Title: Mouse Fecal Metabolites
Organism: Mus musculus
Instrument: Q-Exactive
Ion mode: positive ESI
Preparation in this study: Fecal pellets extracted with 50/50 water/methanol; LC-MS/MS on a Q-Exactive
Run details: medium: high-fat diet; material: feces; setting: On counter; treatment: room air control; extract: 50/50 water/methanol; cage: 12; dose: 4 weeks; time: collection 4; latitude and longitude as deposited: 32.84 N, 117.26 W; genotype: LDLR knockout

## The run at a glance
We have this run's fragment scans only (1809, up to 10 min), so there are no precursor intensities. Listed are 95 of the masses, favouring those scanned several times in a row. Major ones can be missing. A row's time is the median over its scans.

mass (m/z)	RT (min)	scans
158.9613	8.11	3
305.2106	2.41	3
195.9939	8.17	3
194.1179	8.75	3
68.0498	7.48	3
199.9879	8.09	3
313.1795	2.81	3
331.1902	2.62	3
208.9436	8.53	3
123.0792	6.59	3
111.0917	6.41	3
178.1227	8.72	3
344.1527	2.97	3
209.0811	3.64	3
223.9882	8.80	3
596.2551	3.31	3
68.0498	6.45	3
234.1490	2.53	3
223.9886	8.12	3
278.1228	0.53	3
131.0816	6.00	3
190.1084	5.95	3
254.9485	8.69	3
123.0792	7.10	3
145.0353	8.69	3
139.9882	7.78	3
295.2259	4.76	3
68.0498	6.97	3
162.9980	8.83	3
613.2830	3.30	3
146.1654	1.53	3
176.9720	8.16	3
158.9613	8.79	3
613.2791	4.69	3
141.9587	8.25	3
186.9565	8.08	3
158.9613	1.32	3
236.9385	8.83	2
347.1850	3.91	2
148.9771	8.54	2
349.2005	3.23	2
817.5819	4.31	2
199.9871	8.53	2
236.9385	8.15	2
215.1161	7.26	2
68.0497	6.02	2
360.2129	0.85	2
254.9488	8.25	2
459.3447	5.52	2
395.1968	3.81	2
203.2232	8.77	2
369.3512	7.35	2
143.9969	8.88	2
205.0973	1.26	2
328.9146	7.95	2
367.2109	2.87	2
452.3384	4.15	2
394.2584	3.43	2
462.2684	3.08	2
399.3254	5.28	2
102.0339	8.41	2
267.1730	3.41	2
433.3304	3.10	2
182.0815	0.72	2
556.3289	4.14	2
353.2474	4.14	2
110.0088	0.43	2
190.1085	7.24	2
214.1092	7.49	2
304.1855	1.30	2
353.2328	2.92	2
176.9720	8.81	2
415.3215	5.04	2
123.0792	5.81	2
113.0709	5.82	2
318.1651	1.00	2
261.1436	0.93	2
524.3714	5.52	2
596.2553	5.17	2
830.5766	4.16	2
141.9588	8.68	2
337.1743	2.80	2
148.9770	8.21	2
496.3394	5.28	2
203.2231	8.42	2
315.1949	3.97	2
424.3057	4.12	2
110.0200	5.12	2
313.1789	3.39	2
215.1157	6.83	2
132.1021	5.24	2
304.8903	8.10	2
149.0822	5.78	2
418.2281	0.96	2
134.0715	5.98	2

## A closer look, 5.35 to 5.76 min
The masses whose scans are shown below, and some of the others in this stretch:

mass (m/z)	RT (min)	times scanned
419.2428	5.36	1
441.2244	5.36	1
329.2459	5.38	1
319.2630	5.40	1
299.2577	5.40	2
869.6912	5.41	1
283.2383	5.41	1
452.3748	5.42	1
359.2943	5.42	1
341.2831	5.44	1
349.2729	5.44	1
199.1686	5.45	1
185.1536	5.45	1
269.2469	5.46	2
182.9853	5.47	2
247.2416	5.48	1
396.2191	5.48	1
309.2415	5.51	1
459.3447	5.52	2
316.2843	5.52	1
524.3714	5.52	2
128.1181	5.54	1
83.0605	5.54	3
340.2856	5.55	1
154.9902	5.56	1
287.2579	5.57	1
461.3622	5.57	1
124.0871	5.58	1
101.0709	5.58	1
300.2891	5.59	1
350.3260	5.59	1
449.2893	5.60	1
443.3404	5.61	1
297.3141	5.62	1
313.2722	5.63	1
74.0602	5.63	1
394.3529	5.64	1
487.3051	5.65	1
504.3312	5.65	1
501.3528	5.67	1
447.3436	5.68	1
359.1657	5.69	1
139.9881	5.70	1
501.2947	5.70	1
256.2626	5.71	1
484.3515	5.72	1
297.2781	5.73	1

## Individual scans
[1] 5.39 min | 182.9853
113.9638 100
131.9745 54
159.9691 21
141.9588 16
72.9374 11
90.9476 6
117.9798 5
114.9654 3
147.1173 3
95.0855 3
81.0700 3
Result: Reads as inorganic or metal-containing ion. Estimated probability 0.80.

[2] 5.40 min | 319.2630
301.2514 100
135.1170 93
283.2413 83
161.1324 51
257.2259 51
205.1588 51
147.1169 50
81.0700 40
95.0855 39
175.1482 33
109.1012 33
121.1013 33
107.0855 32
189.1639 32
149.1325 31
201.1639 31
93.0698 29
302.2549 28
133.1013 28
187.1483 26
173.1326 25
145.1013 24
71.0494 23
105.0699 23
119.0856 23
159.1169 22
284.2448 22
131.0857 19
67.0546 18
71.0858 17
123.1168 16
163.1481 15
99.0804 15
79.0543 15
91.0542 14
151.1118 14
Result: Tentatively 3alpha-hydroxy-5alpha-pregnan-20-one, CC(=O)C1CCC2C3CCC4CC(O)CCC4(C)C3CCC12C or a related isomer (C21H34O2, [M+H]+). Estimated probability 0.51. Class: Steroids and steroid derivatives.
Assigned peaks:
  301.2514 = C21H33O+
  283.2413 = C21H31+
  257.2259 = C19H29+
  205.1588 = C14H21O+
  201.1639 = C15H21+
  189.1639 = C14H21+
  187.1483 = C14H19+
  175.1482 = C13H19+
  173.1326 = C13H17+
  163.1481 = C12H19+
  161.1324 = C12H17+
  159.1169 = C12H15+
  151.1118 = C10H15O+
  149.1325 = C11H17+
  147.1169 = C11H15+
  145.1013 = C11H13+
  135.1170 = C10H15+
  133.1013 = C10H13+
  131.0857 = C10H11+
  123.1168 = C9H15+
  119.0856 = C9H11+
  109.1012 = C8H13+
  107.0855 = C8H11+
  105.0699 = C8H9+
  99.0804 = C6H11O+
  95.0855 = C7H11+
  93.0698 = C7H9+
  91.0542 = C7H7+
  81.0700 = C6H9+
  79.0543 = C6H7+
  71.0858 = C5H11+
  71.0494 = C4H7O+
  67.0546 = C5H7+
Chance of each structure for C21H34O2 [M+H]+:
  3alpha-hydroxy-5alpha-pregnan-20-one, CC(=O)C1CCC2C3CCC4CC(O)CCC4(C)C3CCC12C: 0.32
  CC(=O)C1CCC2C3CCC4CC(C)(O)CCC4C3CCC12C: 0.06
  CC(=O)C1CCC2C3CCC4(C)CC(O)CCC4C3CCC12C: 0.04
  CC=C1CCC2C3CCC4CC(O)CCC4(C)C3C(O)CC12C: 0.03
  not listed: 0.55

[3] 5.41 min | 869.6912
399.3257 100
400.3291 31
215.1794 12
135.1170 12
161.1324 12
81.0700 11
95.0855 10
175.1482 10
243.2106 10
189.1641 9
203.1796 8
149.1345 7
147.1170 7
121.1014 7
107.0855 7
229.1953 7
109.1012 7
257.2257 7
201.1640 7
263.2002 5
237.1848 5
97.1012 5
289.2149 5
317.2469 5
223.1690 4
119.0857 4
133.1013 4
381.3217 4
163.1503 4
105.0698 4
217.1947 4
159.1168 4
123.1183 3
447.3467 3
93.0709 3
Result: Best ion formula, uncertain: C54H93O8+. Estimated probability 0.86. Class: Steroids and steroid derivatives.
Assigned peaks:
  399.3257 = C27H43O2+
  317.2469 = C21H33O2+
  289.2149 = C19H29O2+
  263.2002 = C17H27O2+
  257.2257 = C19H29+
  243.2106 = C18H27+
  237.1848 = C15H25O2+
  229.1953 = C17H25+
  223.1690 = C14H23O2+
  215.1794 = C16H23+
  203.1796 = C15H23+
  201.1640 = C15H21+
  189.1641 = C14H21+
  175.1482 = C13H19+
  161.1324 = C12H17+
  147.1170 = C11H15+
  135.1170 = C10H15+
  133.1013 = C10H13+
  119.0857 = C9H11+
  109.1012 = C8H13+
  107.0855 = C8H11+
  97.1012 = C7H13+
  95.0855 = C7H11+
  81.0700 = C6H9+

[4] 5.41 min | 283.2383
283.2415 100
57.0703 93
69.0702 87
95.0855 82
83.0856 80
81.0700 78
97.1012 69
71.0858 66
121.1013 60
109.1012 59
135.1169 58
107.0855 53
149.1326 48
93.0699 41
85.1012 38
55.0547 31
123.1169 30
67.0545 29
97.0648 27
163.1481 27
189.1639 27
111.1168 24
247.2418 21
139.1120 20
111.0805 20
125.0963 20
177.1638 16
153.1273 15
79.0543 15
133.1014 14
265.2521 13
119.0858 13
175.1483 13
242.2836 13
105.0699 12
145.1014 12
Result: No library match. Formula candidates: C16H31N2O2+ 0.48. Small ions: 163.1481 C12H19+, 149.1326 C11H17+, 135.1169 C10H15+, 133.1014 C10H13+, 123.1169 C9H15+, 119.0858 C9H11+, 111.1168 C8H15+, 109.1012 C8H13+, 107.0855 C8H11+, 105.0699 C8H9+, 97.1012 C7H13+, 95.0855 C7H11+, 93.0699 C7H9+, 85.1012 C6H13+, 83.0856 C6H11+, 81.0700 C6H9+, 79.0543 C6H7+, 71.0858 C5H11+, 69.0702 C5H9+, 67.0545 C5H7+, 57.0703 C4H9+, 55.0547 C4H7+.

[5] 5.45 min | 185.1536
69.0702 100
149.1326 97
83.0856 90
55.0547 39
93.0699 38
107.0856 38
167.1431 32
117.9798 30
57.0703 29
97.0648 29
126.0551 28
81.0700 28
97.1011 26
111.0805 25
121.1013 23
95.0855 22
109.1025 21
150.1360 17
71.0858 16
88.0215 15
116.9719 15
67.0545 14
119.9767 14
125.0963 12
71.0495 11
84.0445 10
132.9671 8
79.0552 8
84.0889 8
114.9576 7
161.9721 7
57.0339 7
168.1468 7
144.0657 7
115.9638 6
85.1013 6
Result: Likely delta-Undecalactone, CCCCCCC1CCCC(=O)O1 or a close isomer (C11H20O2, [M+H]+). Estimated probability 0.78.
Assigned peaks:
  167.1431 = C11H19O+
  149.1326 = C11H17+
  125.0963 = C8H13O+
  111.0805 = C7H11O+
  107.0856 = C8H11+
  97.1011 = C7H13+
  97.0648 = C6H9O+
  95.0855 = C7H11+
  93.0699 = C7H9+
  85.1013 = C6H13+
  83.0856 = C6H11+
  81.0700 = C6H9+
  79.0552 = C6H7+
  71.0858 = C5H11+
  71.0495 = C4H7O+
  69.0702 = C5H9+
  67.0545 = C5H7+
  57.0703 = C4H9+
  57.0339 = C3H5O+
  55.0547 = C4H7+
Chance of each structure:
  delta-Undecalactone, CCCCCCC1CCCC(=O)O1 as [M+H]+: 0.21
  11-hydroxyundecanoic acid, O=C(O)CCCCCCCCCCO as [M+H-H2O]+: 0.06
  CCCCCCC1(C)CCC(=O)O1 as [M+H]+: 0.04
  not listed: 0.69

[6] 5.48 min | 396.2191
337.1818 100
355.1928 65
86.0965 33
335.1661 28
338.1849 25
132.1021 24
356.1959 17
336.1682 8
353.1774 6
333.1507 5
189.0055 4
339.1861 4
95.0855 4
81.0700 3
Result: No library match. Formula candidates: C24H30NO4+ 0.53; C21H34NO4S+ 0.35. Top candidate: [M+H]+ of C24H29NO4. Under C24H30NO4+: assigned product ions: 355.1928 C22H27O4+, 353.1774 C22H25O4+, 337.1818 C22H25O3+, 335.1661 C22H23O3+, 333.1507 C22H21O3+, 132.1021 C6H14NO2+, 86.0965 C5H12N+.

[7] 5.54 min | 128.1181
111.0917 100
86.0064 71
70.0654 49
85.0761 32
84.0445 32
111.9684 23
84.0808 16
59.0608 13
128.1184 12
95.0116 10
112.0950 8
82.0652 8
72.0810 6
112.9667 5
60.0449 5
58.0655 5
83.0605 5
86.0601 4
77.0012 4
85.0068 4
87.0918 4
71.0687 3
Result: Likely formula C6H13N3 ([M+H]+, ion C6H14N3+). Estimated probability 0.80.
Assigned peaks:
  128.1184 = C6H14N3+ (precursor)
  111.0917 = C6H11N2+
  85.0761 = C4H9N2+
  84.0808 = C5H10N+
  83.0605 = C4H7N2+
  82.0652 = C5H8N+
  72.0810 = C4H10N+
  70.0654 = C4H8N+
  59.0608 = C2H7N2+
  58.0655 = C3H8N+

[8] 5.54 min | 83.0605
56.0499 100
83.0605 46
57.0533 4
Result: Likely formula C4H6N2 ([M+H]+, ion C4H7N2+). Estimated probability 0.83.
Assigned peaks:
  83.0605 = C4H7N2+ (precursor)
  56.0499 = C3H6N+
Chance of each structure for C4H6N2 [M+H]+:
  Fomepizole, Cc1cn[nH]c1: 0.15
  4-methylimidazole, Cc1cnc[nH]1: 0.08
  1-Methylimidazole, Cn1ccnc1: 0.08
  2-Methylimidazole, Cc1ncc[nH]1: 0.04
  not listed: 0.65

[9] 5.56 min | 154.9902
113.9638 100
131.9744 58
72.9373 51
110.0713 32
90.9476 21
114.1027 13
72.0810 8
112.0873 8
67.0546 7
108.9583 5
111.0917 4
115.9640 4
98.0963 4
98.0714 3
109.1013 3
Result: Likely iron adduct ion: FeC4H7N2O+. Estimated probability 0.95.

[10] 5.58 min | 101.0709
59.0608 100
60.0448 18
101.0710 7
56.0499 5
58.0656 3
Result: Likely formula C4H8N2O ([M+H]+, ion C4H9N2O+). Estimated probability 0.78.
Assigned peaks:
  101.0710 = C4H9N2O+ (precursor)
  60.0448 = C2H6NO+
  59.0608 = C2H7N2+
  56.0499 = C3H6N+
Chance of each structure for C4H8N2O [M+H]+:
  N-(1-aminoethenyl)acetamide, C=C(N)NC(C)=O: 0.19
  N-(methyliminomethyl)acetamide, CN=CNC(C)=O: 0.07
  not listed: 0.74

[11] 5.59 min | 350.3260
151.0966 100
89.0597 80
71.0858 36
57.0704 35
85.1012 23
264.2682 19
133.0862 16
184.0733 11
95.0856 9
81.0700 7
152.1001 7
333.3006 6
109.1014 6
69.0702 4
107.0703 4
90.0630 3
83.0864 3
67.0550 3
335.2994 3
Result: Tentatively 2-[2-(2-tridecoxyethoxy)ethoxy]ethanol, CCCCCCCCCCCCCOCCOCCOCCO or a related isomer (C19H40O4, [M+NH4]+). Estimated probability 0.57. Class: Organooxygen compounds.
Assigned peaks:
  333.3006 = C19H41O4+
  264.2682 = C18H34N+
  151.0966 = C6H15O4+
  109.1014 = C8H13+
  95.0856 = C7H11+
  85.1012 = C6H13+
  81.0700 = C6H9+
  71.0858 = C5H11+
  69.0702 = C5H9+
  57.0704 = C4H9+

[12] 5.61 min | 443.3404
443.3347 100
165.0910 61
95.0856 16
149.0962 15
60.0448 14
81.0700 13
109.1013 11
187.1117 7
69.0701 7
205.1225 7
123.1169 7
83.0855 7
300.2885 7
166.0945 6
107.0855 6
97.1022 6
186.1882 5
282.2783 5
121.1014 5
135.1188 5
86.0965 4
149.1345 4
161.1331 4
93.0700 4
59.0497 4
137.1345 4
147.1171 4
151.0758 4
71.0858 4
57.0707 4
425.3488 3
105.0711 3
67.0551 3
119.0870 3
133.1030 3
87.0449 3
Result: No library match. No confident formula. Small ions: 161.1331 C12H17+, 147.1171 C11H15+, 123.1169 C9H15+, 109.1013 C8H13+, 107.0855 C8H11+, 105.0711 C8H9+, 97.1022 C7H13+, 95.0856 C7H11+, 93.0700 C7H9+, 86.0965 C5H12N+, 83.0855 C6H11+, 81.0700 C6H9+, 71.0858 C5H11+, 69.0701 C5H9+, 67.0551 C5H7+, 60.0448 C2H6NO+, 59.0497 C3H7O+, 57.0707 C4H9+.

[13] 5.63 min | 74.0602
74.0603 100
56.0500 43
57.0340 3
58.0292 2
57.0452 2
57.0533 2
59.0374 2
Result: Likely formula C3H7NO ([M+H]+, ion C3H8NO+). Estimated probability 0.96.
Assigned peaks:
  74.0603 = C3H8NO+ (precursor)
  58.0292 = C2H4NO+
  57.0340 = C3H5O+
  56.0500 = C3H6N+
Chance of each structure for C3H7NO [M+H]+:
  Aminoacetone, CC(=O)CN: 0.42
  Acetone oxime, CC(C)=NO: 0.06
  N-Methylacetamide, CNC(C)=O: 0.03
  3-Aminopropanal, NCCC=O: 0.03
  not listed: 0.46

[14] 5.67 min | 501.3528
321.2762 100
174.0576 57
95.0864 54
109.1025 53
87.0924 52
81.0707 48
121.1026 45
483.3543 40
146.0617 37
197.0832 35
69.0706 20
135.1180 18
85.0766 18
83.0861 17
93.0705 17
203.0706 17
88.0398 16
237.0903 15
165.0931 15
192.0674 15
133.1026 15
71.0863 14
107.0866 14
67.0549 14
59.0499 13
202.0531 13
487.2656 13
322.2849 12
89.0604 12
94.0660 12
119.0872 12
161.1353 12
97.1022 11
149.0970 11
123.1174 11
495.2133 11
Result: Best ion formula, uncertain: C29H50NaO5+. A better scan would help confirm this.

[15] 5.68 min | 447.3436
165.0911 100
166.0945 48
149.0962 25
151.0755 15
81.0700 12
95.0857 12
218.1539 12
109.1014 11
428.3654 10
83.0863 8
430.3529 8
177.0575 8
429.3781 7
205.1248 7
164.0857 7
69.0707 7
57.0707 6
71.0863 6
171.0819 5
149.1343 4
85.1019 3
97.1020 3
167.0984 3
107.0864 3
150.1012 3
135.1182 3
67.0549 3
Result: Best ion formula, uncertain: C28H47O4+. A better scan would help confirm this. Estimated probability 0.67.
Assigned peaks:
  165.0911 = C10H13O2+
  151.0755 = C9H11O2+
  149.0962 = C10H13O+
  109.1014 = C8H13+
  95.0857 = C7H11+
  83.0863 = C6H11+
  81.0700 = C6H9+
  71.0863 = C5H11+
  69.0707 = C5H9+
  57.0707 = C4H9+

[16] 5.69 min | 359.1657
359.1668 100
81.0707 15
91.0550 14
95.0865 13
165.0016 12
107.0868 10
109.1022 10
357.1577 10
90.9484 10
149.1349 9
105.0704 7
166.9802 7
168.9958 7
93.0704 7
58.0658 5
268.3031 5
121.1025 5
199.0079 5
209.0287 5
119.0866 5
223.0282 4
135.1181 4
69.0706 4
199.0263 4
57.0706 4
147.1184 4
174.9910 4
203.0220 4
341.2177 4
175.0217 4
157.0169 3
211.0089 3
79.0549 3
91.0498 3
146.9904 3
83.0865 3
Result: Likely iron adduct ion: FeC17H34NOCl+. A better scan would help confirm this. Estimated probability 0.79.

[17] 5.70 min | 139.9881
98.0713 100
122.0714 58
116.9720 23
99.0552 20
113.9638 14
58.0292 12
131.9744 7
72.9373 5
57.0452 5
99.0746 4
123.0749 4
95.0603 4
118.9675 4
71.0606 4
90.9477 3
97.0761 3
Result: Reads as inorganic or metal-containing ion. A better scan would help confirm this. Estimated probability 0.78.

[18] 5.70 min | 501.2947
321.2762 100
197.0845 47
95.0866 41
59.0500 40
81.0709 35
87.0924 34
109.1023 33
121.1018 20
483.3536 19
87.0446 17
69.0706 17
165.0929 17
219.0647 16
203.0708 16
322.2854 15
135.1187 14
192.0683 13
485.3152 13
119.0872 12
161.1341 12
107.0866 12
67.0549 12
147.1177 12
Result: Best ion formula, uncertain: C31H42NaO4+. Another ion of the same compound would help confirm this.

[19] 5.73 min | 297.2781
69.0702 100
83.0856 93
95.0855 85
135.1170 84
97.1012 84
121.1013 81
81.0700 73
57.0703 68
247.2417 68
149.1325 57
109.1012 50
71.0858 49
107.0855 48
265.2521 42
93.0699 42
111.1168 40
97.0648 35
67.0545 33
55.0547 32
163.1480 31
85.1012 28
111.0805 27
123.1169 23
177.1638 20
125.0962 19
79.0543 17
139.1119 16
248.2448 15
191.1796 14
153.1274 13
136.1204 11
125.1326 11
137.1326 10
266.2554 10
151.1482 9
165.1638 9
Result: Tentatively the lipid FA 18:1 methyl ester (C19H36O2, [M+H]+). Estimated probability 0.65.
Assigned peaks:
  265.2521 = C18H33O+
  247.2417 = C18H31+
  165.1638 = C12H21+
  163.1480 = C12H19+
  153.1274 = C10H17O+
  151.1482 = C11H19+
  149.1325 = C11H17+
  139.1119 = C9H15O+
  137.1326 = C10H17+
  135.1170 = C10H15+
  125.1326 = C9H17+
  125.0962 = C8H13O+
  123.1169 = C9H15+
  111.1168 = C8H15+
  111.0805 = C7H11O+
  109.1012 = C8H13+
  107.0855 = C8H11+
  97.1012 = C7H13+
  97.0648 = C6H9O+
  95.0855 = C7H11+
  93.0699 = C7H9+
  85.1012 = C6H13+
  83.0856 = C6H11+
  81.0700 = C6H9+
  79.0543 = C6H7+
  71.0858 = C5H11+
  69.0702 = C5H9+
  67.0545 = C5H7+
  57.0703 = C4H9+
  55.0547 = C4H7+

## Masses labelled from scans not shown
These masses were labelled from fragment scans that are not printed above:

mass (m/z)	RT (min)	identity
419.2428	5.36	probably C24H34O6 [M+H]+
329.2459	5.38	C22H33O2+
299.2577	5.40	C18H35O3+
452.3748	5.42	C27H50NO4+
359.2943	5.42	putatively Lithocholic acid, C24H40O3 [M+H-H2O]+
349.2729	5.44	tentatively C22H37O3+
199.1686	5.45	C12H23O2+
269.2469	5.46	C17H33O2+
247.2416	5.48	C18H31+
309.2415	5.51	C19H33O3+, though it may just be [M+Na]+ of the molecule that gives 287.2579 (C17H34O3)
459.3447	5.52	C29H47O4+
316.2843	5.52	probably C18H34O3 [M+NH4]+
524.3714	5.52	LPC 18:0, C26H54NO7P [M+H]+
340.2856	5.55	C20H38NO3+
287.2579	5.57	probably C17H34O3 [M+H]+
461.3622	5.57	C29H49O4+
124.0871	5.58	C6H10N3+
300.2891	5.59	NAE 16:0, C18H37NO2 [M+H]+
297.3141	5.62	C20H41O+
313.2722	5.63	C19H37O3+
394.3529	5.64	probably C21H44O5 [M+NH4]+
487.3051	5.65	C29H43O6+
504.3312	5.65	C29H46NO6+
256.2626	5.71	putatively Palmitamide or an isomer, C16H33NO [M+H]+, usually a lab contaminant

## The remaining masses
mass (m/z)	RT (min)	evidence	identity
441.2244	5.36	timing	probably [M+Na]+ of the molecule that gives 419.2428 (C24H34O6)
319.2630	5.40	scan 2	tentatively 3alpha-hydroxy-5alpha-pregnan-20-one or an isomer, C21H34O2 [M+H]+
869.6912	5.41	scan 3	tentatively C54H93O8+
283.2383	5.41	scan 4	unknown
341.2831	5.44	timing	probably [M+H-2H2O]+ of the molecule that gives 359.2943 (putatively Lithocholic acid)
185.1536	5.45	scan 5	likely delta-Undecalactone or an isomer, C11H20O2 [M+H]+
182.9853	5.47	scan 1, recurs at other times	probably an inorganic or metal-containing ion (perhaps background, or a peak's tail)
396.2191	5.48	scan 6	unknown
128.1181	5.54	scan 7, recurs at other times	probably C6H13N3 [M+H]+ (perhaps background, or a peak's tail)
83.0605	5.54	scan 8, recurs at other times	probably C4H6N2 [M+H]+ (perhaps background, or a peak's tail)
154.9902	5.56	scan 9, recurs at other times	probably an iron adduct ion (perhaps background, or a peak's tail)
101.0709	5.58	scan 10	probably C4H8N2O [M+H]+
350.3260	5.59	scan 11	tentatively 2-[2-(2-tridecoxyethoxy)ethoxy]ethanol or an isomer, C19H40O4 [M+NH4]+, usually a lab contaminant
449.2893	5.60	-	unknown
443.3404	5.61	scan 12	unknown
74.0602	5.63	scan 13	probably C3H7NO [M+H]+
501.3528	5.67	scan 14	tentatively C29H50NaO5+
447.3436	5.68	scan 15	tentatively C28H47O4+
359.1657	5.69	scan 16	probably an iron adduct ion
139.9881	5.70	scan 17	probably an inorganic or metal-containing ion
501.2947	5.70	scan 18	tentatively C31H42NaO4+
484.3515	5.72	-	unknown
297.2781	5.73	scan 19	tentatively FA 18:1 methyl ester, C19H36O2 [M+H]+

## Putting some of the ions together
- At 5.36 min, 2 masses probably come from one molecule, C24H34O6: 419.2428 [M+H]+ and 441.2244 [M+Na]+.
- At 5.42 min, 2 masses probably come from one molecule, putatively Lithocholic acid (C24H40O3): 359.2943 [M+H-H2O]+ and 341.2831 [M+H-2H2O]+.